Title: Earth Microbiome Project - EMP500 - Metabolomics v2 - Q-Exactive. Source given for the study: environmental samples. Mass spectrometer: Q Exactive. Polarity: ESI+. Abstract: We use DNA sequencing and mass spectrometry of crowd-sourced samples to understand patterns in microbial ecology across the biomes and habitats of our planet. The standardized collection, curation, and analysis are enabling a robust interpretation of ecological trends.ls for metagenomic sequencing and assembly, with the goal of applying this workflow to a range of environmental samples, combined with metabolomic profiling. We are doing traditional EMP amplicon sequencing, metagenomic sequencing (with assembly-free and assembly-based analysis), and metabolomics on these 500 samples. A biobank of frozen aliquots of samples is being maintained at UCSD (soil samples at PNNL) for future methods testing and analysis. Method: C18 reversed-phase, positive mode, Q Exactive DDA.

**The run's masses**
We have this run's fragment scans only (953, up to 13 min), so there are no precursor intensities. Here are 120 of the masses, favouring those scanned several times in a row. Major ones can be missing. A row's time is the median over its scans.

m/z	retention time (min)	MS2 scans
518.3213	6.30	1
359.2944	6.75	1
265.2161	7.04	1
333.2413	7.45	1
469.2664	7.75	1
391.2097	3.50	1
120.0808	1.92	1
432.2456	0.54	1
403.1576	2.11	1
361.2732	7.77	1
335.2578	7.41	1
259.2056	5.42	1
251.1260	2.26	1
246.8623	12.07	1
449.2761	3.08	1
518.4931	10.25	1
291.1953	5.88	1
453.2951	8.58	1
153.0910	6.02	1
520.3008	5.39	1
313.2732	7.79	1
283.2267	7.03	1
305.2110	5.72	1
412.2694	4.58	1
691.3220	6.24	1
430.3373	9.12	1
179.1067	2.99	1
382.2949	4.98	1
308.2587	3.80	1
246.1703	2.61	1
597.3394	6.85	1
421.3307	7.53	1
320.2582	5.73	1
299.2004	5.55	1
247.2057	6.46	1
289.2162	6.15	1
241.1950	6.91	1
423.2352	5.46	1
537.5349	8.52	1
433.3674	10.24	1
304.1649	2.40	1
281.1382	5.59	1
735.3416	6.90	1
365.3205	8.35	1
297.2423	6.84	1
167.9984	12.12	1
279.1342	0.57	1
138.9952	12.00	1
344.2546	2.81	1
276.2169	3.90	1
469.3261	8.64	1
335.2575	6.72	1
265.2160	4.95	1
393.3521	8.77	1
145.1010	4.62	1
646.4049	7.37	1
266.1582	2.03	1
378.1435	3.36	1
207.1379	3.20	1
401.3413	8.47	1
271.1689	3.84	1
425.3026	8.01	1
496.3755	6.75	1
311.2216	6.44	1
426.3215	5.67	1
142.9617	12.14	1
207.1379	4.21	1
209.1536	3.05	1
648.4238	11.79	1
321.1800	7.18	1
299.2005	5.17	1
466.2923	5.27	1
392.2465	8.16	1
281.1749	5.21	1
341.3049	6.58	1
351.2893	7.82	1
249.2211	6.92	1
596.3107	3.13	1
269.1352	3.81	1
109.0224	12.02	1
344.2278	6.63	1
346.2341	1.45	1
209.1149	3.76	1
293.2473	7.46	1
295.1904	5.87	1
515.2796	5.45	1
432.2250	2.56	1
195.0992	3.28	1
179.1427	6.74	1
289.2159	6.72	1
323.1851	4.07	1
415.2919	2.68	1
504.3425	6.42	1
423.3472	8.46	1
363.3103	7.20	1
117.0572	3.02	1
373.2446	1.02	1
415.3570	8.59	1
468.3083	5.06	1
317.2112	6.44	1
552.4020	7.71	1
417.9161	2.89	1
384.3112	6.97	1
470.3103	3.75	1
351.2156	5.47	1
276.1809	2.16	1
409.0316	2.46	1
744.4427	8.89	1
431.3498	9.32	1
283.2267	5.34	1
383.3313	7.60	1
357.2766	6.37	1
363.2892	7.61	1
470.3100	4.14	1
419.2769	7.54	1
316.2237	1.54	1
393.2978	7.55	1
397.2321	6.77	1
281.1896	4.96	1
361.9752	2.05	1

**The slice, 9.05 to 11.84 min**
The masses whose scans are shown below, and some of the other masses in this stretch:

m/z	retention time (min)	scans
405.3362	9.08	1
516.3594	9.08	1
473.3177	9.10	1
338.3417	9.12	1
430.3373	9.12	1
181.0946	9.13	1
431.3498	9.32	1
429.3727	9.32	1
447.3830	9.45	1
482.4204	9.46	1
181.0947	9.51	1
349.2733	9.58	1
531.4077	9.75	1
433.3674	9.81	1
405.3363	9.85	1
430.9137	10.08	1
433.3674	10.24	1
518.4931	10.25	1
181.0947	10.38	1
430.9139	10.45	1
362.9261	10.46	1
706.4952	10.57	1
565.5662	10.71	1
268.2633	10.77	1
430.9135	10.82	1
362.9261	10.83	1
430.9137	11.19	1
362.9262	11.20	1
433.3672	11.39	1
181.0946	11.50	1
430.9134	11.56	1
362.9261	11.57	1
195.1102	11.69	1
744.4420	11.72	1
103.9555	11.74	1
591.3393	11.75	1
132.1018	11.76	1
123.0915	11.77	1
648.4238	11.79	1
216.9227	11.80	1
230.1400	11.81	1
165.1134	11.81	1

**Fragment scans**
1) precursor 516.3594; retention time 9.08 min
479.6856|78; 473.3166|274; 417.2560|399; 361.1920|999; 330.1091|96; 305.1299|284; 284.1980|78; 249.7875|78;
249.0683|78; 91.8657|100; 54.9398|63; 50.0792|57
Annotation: Candidate ion formulas, none certain: C31H51NO3P+, score 0.10.

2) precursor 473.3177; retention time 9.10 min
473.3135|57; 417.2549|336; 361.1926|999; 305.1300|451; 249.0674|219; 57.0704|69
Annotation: Likely formula C29H45O3P ([M+H]+, ion C29H46O3P+). Class: Benzene and substituted derivatives.
Candidates for C29H45O3P [M+H]+, with the chance of each: CC(C)(C)c1ccc(OP(C)(=O)Oc2ccc(C(C)(C)C)cc2C(C)(C)C)c(C(C)(C)C)c1, p=0.25 | bis(2,4-ditert-butylphenyl) methyl phosphite, COP(Oc1ccc(C(C)(C)C)cc1C(C)(C)C)Oc1ccc(C(C)(C)C)cc1C(C)(C)C, p=0.14 | Cc1cc(C(C)(C)C)c(OP(O)Oc2ccc(C(C)(C)C)cc2C(C)(C)C)c(C(C)(C)C)c1, p=0.11 | other, p=0.50
Annotated peaks: 473.3135: C29H46O3P+ (precursor) | 417.2549: C25H38O3P+ loss of C4H8 | 361.1926: C21H30O3P+ | 305.1300: C17H22O3P+ | 249.0674: C13H14O3P+ | 57.0704: C4H9+

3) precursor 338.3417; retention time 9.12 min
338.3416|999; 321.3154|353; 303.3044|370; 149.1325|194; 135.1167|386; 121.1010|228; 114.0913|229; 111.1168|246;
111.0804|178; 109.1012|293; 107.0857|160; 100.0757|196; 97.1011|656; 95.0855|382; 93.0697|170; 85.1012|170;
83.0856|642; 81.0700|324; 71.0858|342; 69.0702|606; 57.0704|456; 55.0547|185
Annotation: Likely formula C22H43NO ([M+H]+, ion C22H44NO+). Class: Fatty Acyls.
Annotated peaks: 338.3416: C22H44NO+ (precursor) | 321.3154: C22H41O+ loss of NH3 | 303.3044: C22H39+ loss of H2O + NH3 | 149.1325: C11H17+ | 135.1167: C10H15+ | 121.1010: C9H13+ | 114.0913: C6H12NO+ | 111.1168: C8H15+ | 111.0804: C7H11O+ | 109.1012: C8H13+ | 107.0857: C8H11+ | 100.0757: C5H10NO+ | 97.1011: C7H13+ | 95.0855: C7H11+ | 93.0697: C7H9+ | 85.1012: C6H13+ | 83.0856: C6H11+ | 81.0700: C6H9+ | 71.0858: C5H11+ | 69.0702: C5H9+ | 57.0704: C4H9+ | 55.0547: C4H7+

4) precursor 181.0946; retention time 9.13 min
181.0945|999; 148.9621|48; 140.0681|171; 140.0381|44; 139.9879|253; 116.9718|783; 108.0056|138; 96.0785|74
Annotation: Ion formula probably C7H14N2NaO2+.

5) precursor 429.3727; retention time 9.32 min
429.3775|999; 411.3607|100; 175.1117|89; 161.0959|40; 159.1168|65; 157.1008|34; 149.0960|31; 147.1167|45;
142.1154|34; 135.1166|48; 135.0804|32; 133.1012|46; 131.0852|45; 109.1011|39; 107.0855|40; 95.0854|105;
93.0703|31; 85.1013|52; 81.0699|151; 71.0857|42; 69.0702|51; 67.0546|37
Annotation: By mass alone: 159.1168 C12H15+, 157.1008 C12H13+, 149.0960 C10H13O+, 147.1167 C11H15+, 135.1166 C10H15+, 135.0804 C9H11O+, 133.1012 C10H13+, 131.0852 C10H11+, 109.1011 C8H13+, 107.0855 C8H11+, 95.0854 C7H11+, 93.0703 C7H9+, 85.1013 C6H13+, 81.0699 C6H9+, 71.0857 C5H11+, 69.0702 C5H9+, 67.0546 C5H7+.

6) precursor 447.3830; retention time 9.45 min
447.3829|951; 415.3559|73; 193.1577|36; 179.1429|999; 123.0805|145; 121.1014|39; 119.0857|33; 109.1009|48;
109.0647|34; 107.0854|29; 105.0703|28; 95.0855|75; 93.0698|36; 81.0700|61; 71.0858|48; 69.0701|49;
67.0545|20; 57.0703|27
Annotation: The ion is C29H51O3+.
Annotated peaks: 447.3829: C29H51O3+ (precursor) | 415.3559: C28H47O2+ loss of CH4O | 179.1429: C12H19O+ | 123.0805: C8H11O+ | 109.1009: C8H13+ | 95.0855: C7H11+ | 81.0700: C6H9+ | 71.0858: C5H11+ | 69.0701: C5H9+

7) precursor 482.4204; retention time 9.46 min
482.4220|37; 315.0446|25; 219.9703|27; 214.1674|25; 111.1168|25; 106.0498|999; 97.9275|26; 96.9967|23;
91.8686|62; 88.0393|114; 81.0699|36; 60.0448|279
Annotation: Candidate ion formulas, none certain: C29H56NO4+, score 0.85. Under C29H56NO4+: assigned product ions: 106.0498 C3H8NO3+, 88.0393 C3H6NO2+, 60.0448 C2H6NO+.

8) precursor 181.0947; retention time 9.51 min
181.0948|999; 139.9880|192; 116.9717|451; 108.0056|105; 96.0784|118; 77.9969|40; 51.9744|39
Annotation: Ion formula probably C7H14N2NaO2+.

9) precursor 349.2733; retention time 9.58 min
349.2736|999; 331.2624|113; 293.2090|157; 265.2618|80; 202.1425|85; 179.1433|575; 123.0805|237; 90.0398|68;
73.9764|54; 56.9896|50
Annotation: Likely formula C22H36O3 ([M+H]+, ion C22H37O3+). A better scan would help confirm this.
Candidates for C22H36O3 [M+H]+, with the chance of each: 12,15-Epoxy-13,14-dimethyleicosa-10,12,14-trienoic acid, CCCCCc1oc(C=CCCCCCCCCC(=O)O)c(C)c1C, p=0.45 | 10-(4-octylfuran-3-yl)dec-8-enoic acid, CCCCCCCCc1cocc1CC=CCCCCCCC(=O)O, p=0.04 | other, p=0.51
Annotated peaks: 349.2736: C22H37O3+ (precursor) | 331.2624: C22H35O2+ loss of H2O | 179.1433: C12H19O+ | 123.0805: C8H11O+

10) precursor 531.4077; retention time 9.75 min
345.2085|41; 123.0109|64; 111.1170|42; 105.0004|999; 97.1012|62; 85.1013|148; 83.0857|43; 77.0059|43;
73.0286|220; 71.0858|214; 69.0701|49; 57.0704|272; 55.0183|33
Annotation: Likely CCCCCCCCCCCCOC(=O)CCSCCC(=O)OCCCCCCC(O)CCCCC or a close isomer (C30H58O5S, [M+H]+). Class: Carboxylic acids and derivatives.
Annotated peaks: 345.2085: C18H33O4S+ | 123.0109: C3H7O3S+ | 111.1170: C8H15+ | 105.0004: C3H5O2S+ | 97.1012: C7H13+ | 85.1013: C6H13+ | 83.0857: C6H11+ | 77.0059: C2H5OS+ | 73.0286: C3H5O2+ | 71.0858: C5H11+ | 69.0701: C5H9+ | 57.0704: C4H9+

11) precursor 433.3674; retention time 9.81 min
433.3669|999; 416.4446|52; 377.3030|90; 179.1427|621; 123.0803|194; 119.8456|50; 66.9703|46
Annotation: Ion formula probably C28H49O3+.
Annotated peaks: 433.3669: C28H49O3+ (precursor) | 179.1427: C12H19O+ | 123.0803: C8H11O+

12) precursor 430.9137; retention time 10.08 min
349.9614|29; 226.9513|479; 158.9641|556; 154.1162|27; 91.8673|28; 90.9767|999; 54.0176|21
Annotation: Reads as salt cluster ion.

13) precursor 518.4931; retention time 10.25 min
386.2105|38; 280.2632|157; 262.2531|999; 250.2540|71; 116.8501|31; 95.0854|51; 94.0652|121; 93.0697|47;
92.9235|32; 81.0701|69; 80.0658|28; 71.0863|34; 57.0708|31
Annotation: Likely formula C34H65NO3 ([M+H-H2O]+, ion C34H64NO2+).
Annotated peaks: 280.2632: C18H34NO+ | 262.2531: C18H32N+ | 95.0854: C7H11+ | 94.0652: C6H8N+ | 93.0697: C7H9+ | 81.0701: C6H9+

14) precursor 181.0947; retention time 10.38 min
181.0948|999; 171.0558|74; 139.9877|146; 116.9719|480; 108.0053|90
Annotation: Ion formula probably C7H14N2NaO2+.

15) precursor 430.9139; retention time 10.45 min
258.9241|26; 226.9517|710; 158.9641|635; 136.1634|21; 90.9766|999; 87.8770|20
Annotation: Reads as salt cluster ion.

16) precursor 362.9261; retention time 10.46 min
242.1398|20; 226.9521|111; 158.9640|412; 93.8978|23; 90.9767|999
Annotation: Reads as salt cluster ion.

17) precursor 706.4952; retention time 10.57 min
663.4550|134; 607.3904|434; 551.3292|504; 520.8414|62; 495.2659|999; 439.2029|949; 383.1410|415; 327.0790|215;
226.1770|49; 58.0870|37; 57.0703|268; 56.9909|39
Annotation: Candidate ion formulas, none certain: C44H69NO4P+, score 0.12. By mass alone: 57.0703 C4H9+.

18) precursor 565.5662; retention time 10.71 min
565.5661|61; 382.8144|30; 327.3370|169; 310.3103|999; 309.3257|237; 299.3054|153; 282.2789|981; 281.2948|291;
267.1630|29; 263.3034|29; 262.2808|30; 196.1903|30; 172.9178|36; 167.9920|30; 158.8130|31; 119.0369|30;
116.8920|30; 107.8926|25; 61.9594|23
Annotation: Likely N-[2-(hexadecanoylamino)ethyl]octadecanamide, CCCCCCCCCCCCCCCCCC(=O)NCCNC(=O)CCCCCCCCCCCCCCC or a close isomer (C36H72N2O2, [M+H]+). Class: Fatty Acyls.
Annotated peaks: 565.5661: C36H73N2O2+ (precursor) | 327.3370: C20H43N2O+ | 310.3103: C20H40NO+ | 309.3257: C20H41N2+ | 299.3054: C18H39N2O+ | 282.2789: C18H36NO+ | 281.2948: C18H37N2+

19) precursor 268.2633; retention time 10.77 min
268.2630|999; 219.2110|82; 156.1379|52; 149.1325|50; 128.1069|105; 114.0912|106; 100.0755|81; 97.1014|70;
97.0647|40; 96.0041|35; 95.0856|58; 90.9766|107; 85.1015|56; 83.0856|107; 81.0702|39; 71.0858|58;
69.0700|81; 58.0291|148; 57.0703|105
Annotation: The ion is C17H34NO+. Class: Fatty Acyls.
Annotated peaks: 268.2630: C17H34NO+ (precursor) | 219.2110: C16H27+ | 156.1379: C9H18NO+ | 128.1069: C7H14NO+ | 114.0912: C6H12NO+ | 100.0755: C5H10NO+ | 97.1014: C7H13+ | 97.0647: C6H9O+ | 95.0856: C7H11+ | 85.1015: C6H13+ | 83.0856: C6H11+ | 81.0702: C6H9+ | 71.0858: C5H11+ | 69.0700: C5H9+ | 58.0291: C2H4NO+ | 57.0703: C4H9+

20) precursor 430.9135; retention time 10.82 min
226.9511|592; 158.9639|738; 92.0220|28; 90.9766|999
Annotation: Reads as salt cluster ion.

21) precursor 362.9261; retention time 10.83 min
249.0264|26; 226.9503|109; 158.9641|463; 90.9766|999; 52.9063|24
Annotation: Reads as salt cluster ion.

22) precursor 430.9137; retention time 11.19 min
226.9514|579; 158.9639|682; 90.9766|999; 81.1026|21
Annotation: Reads as salt cluster ion.

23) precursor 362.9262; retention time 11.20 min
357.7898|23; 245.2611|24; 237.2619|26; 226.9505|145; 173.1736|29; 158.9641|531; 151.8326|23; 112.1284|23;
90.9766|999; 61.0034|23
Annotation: Reads as salt cluster ion.

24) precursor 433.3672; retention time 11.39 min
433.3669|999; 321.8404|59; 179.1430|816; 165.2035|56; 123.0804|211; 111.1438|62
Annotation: Ion formula probably C28H49O3+.
Candidates for C28H48O3 [M+H]+, with the chance of each: CCC(C)(C)CC(C1C=CC(OCC(=O)OC2(CC)CCCCC2)=CC1)C(C)(C)CC, p=0.24 | other, p=0.76
Annotated peaks: 433.3669: C28H49O3+ (precursor) | 179.1430: C12H19O+ | 123.0804: C8H11O+

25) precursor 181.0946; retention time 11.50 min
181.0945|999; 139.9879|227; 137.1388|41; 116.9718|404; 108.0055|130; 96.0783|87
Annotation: Ion formula probably C7H14N2NaO2+.

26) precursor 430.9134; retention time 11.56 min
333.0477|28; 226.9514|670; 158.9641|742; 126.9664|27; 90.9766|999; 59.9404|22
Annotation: Reads as salt cluster ion.

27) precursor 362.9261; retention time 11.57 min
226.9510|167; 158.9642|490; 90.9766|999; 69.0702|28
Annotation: Reads as salt cluster ion.

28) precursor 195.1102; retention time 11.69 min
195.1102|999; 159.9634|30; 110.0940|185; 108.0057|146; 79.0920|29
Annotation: Likely formula C8H16N2O2 ([M+Na]+, ion C8H16N2NaO2+). Class: Carboxylic acids and derivatives.
Annotated peaks: 195.1102: C8H16N2NaO2+ (precursor) | 110.0940: C5H13NNa+ loss of C3H3NO2 | 108.0057: C3H3NNaO2+ loss of C5H13N

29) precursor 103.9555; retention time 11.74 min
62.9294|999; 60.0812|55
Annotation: Reads as inorganic or metal-containing ion. A better scan would help confirm this.

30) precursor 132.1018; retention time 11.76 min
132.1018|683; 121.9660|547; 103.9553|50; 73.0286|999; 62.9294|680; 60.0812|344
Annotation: Likely formula C6H14NO2 ([M]+, ion C6H14NO2+). Class: Organonitrogen compounds.
Candidates, with the chance of each: 2-formyloxyethyl(trimethyl)azanium, C[N+](C)(C)CCOC=O as [M]+, p=0.44 | Beta-alanine betaine, C[N+](C)(C)CCC(=O)[O-] as [M+H]+, p=0.11 | other, p=0.45
Annotated peaks: 132.1018: C6H14NO2+ (precursor) | 73.0286: C3H5O2+ loss of C3H9N | 60.0812: C3H10N+ loss of C3H4O2

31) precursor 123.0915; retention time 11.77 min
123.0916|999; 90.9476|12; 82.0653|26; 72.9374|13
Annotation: The ion is C7H11N2+.
Annotated peaks: 123.0916: C7H11N2+ (precursor) | 82.0653: C5H8N+ loss of C2H3N

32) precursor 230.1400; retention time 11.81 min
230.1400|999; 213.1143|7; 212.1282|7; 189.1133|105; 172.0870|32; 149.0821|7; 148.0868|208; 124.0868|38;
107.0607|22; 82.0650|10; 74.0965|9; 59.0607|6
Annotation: The ion is C12H16N5+. Class: Diazines.
Annotated peaks: 230.1400: C12H16N5+ (precursor) | 189.1133: C10H13N4+ loss of C2H3N | 172.0870: C10H10N3+ loss of C2H6N2 | 148.0868: C8H10N3+ loss of C4H6N2 | 124.0868: C6H10N3+ | 107.0607: C6H7N2+ | 82.0650: C5H8N+ | 74.0965: C4H12N+

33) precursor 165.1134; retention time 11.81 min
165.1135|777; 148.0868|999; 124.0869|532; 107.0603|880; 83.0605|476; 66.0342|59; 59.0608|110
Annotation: The ion is C8H13N4+.
Annotated peaks: 165.1135: C8H13N4+ (precursor) | 148.0868: C8H10N3+ loss of NH3 | 124.0869: C6H10N3+ loss of C2H3N | 107.0603: C6H7N2+ loss of C2H6N2 | 83.0605: C4H7N2+ loss of C4H6N2 | 66.0342: C4H4N+ loss of C4H9N3 | 59.0608: C2H7N2+

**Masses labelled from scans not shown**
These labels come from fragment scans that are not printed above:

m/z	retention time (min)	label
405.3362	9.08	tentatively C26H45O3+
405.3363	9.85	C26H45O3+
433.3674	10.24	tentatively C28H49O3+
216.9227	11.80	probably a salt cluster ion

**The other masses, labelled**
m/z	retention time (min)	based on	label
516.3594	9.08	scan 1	unassigned
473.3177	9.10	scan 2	probably C29H45O3P [M+H]+
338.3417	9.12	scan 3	probably C22H43NO [M+H]+
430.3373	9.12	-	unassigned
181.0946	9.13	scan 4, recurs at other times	tentatively C7H14N2NaO2+ (perhaps background, or a peak's tail)
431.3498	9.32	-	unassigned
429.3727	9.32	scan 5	unassigned
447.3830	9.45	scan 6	C29H51O3+
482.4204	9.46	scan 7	unassigned
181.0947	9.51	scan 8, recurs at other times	tentatively C7H14N2NaO2+ (perhaps background, or a peak's tail)
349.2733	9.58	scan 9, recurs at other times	probably C22H36O3 [M+H]+ (perhaps background, or a peak's tail)
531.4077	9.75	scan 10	likely CCCCCCCCCCCCOC(=O)CCSCCC(=O)OCCCCCCC(O)CCCCC or an isomer, C30H58O5S [M+H]+, usually a lab contaminant
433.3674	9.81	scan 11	tentatively C28H49O3+
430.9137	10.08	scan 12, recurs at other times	probably a salt cluster ion (perhaps background, or a peak's tail)
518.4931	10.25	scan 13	probably C34H65NO3 [M+H-H2O]+
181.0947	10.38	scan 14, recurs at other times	tentatively C7H14N2NaO2+ (perhaps background, or a peak's tail)
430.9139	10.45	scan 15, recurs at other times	probably a salt cluster ion (perhaps background, or a peak's tail)
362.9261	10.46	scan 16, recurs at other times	probably a salt cluster ion (perhaps background, or a peak's tail)
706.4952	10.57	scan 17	unassigned
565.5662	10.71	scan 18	likely N-[2-(hexadecanoylamino)ethyl]octadecanamide or an isomer, C36H72N2O2 [M+H]+, usually a lab contaminant
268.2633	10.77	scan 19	C17H34NO+
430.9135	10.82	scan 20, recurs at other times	probably a salt cluster ion (perhaps background, or a peak's tail)
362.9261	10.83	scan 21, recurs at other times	probably a salt cluster ion (perhaps background, or a peak's tail)
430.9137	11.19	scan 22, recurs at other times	probably a salt cluster ion (perhaps background, or a peak's tail)
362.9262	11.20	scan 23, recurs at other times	probably a salt cluster ion (perhaps background, or a peak's tail)
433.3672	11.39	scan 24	tentatively C28H49O3+
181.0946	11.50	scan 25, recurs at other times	tentatively C7H14N2NaO2+ (perhaps background, or a peak's tail)
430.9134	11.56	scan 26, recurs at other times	probably a salt cluster ion (perhaps background, or a peak's tail)
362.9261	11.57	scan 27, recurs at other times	probably a salt cluster ion (perhaps background, or a peak's tail)
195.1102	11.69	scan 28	probably C8H16N2O2 [M+Na]+
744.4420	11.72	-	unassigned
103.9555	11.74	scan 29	probably an inorganic or metal-containing ion
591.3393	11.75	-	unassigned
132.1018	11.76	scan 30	probably C6H14NO2 [M]+
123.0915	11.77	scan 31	C7H11N2+
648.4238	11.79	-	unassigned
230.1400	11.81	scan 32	C12H16N5+
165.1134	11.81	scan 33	C8H13N4+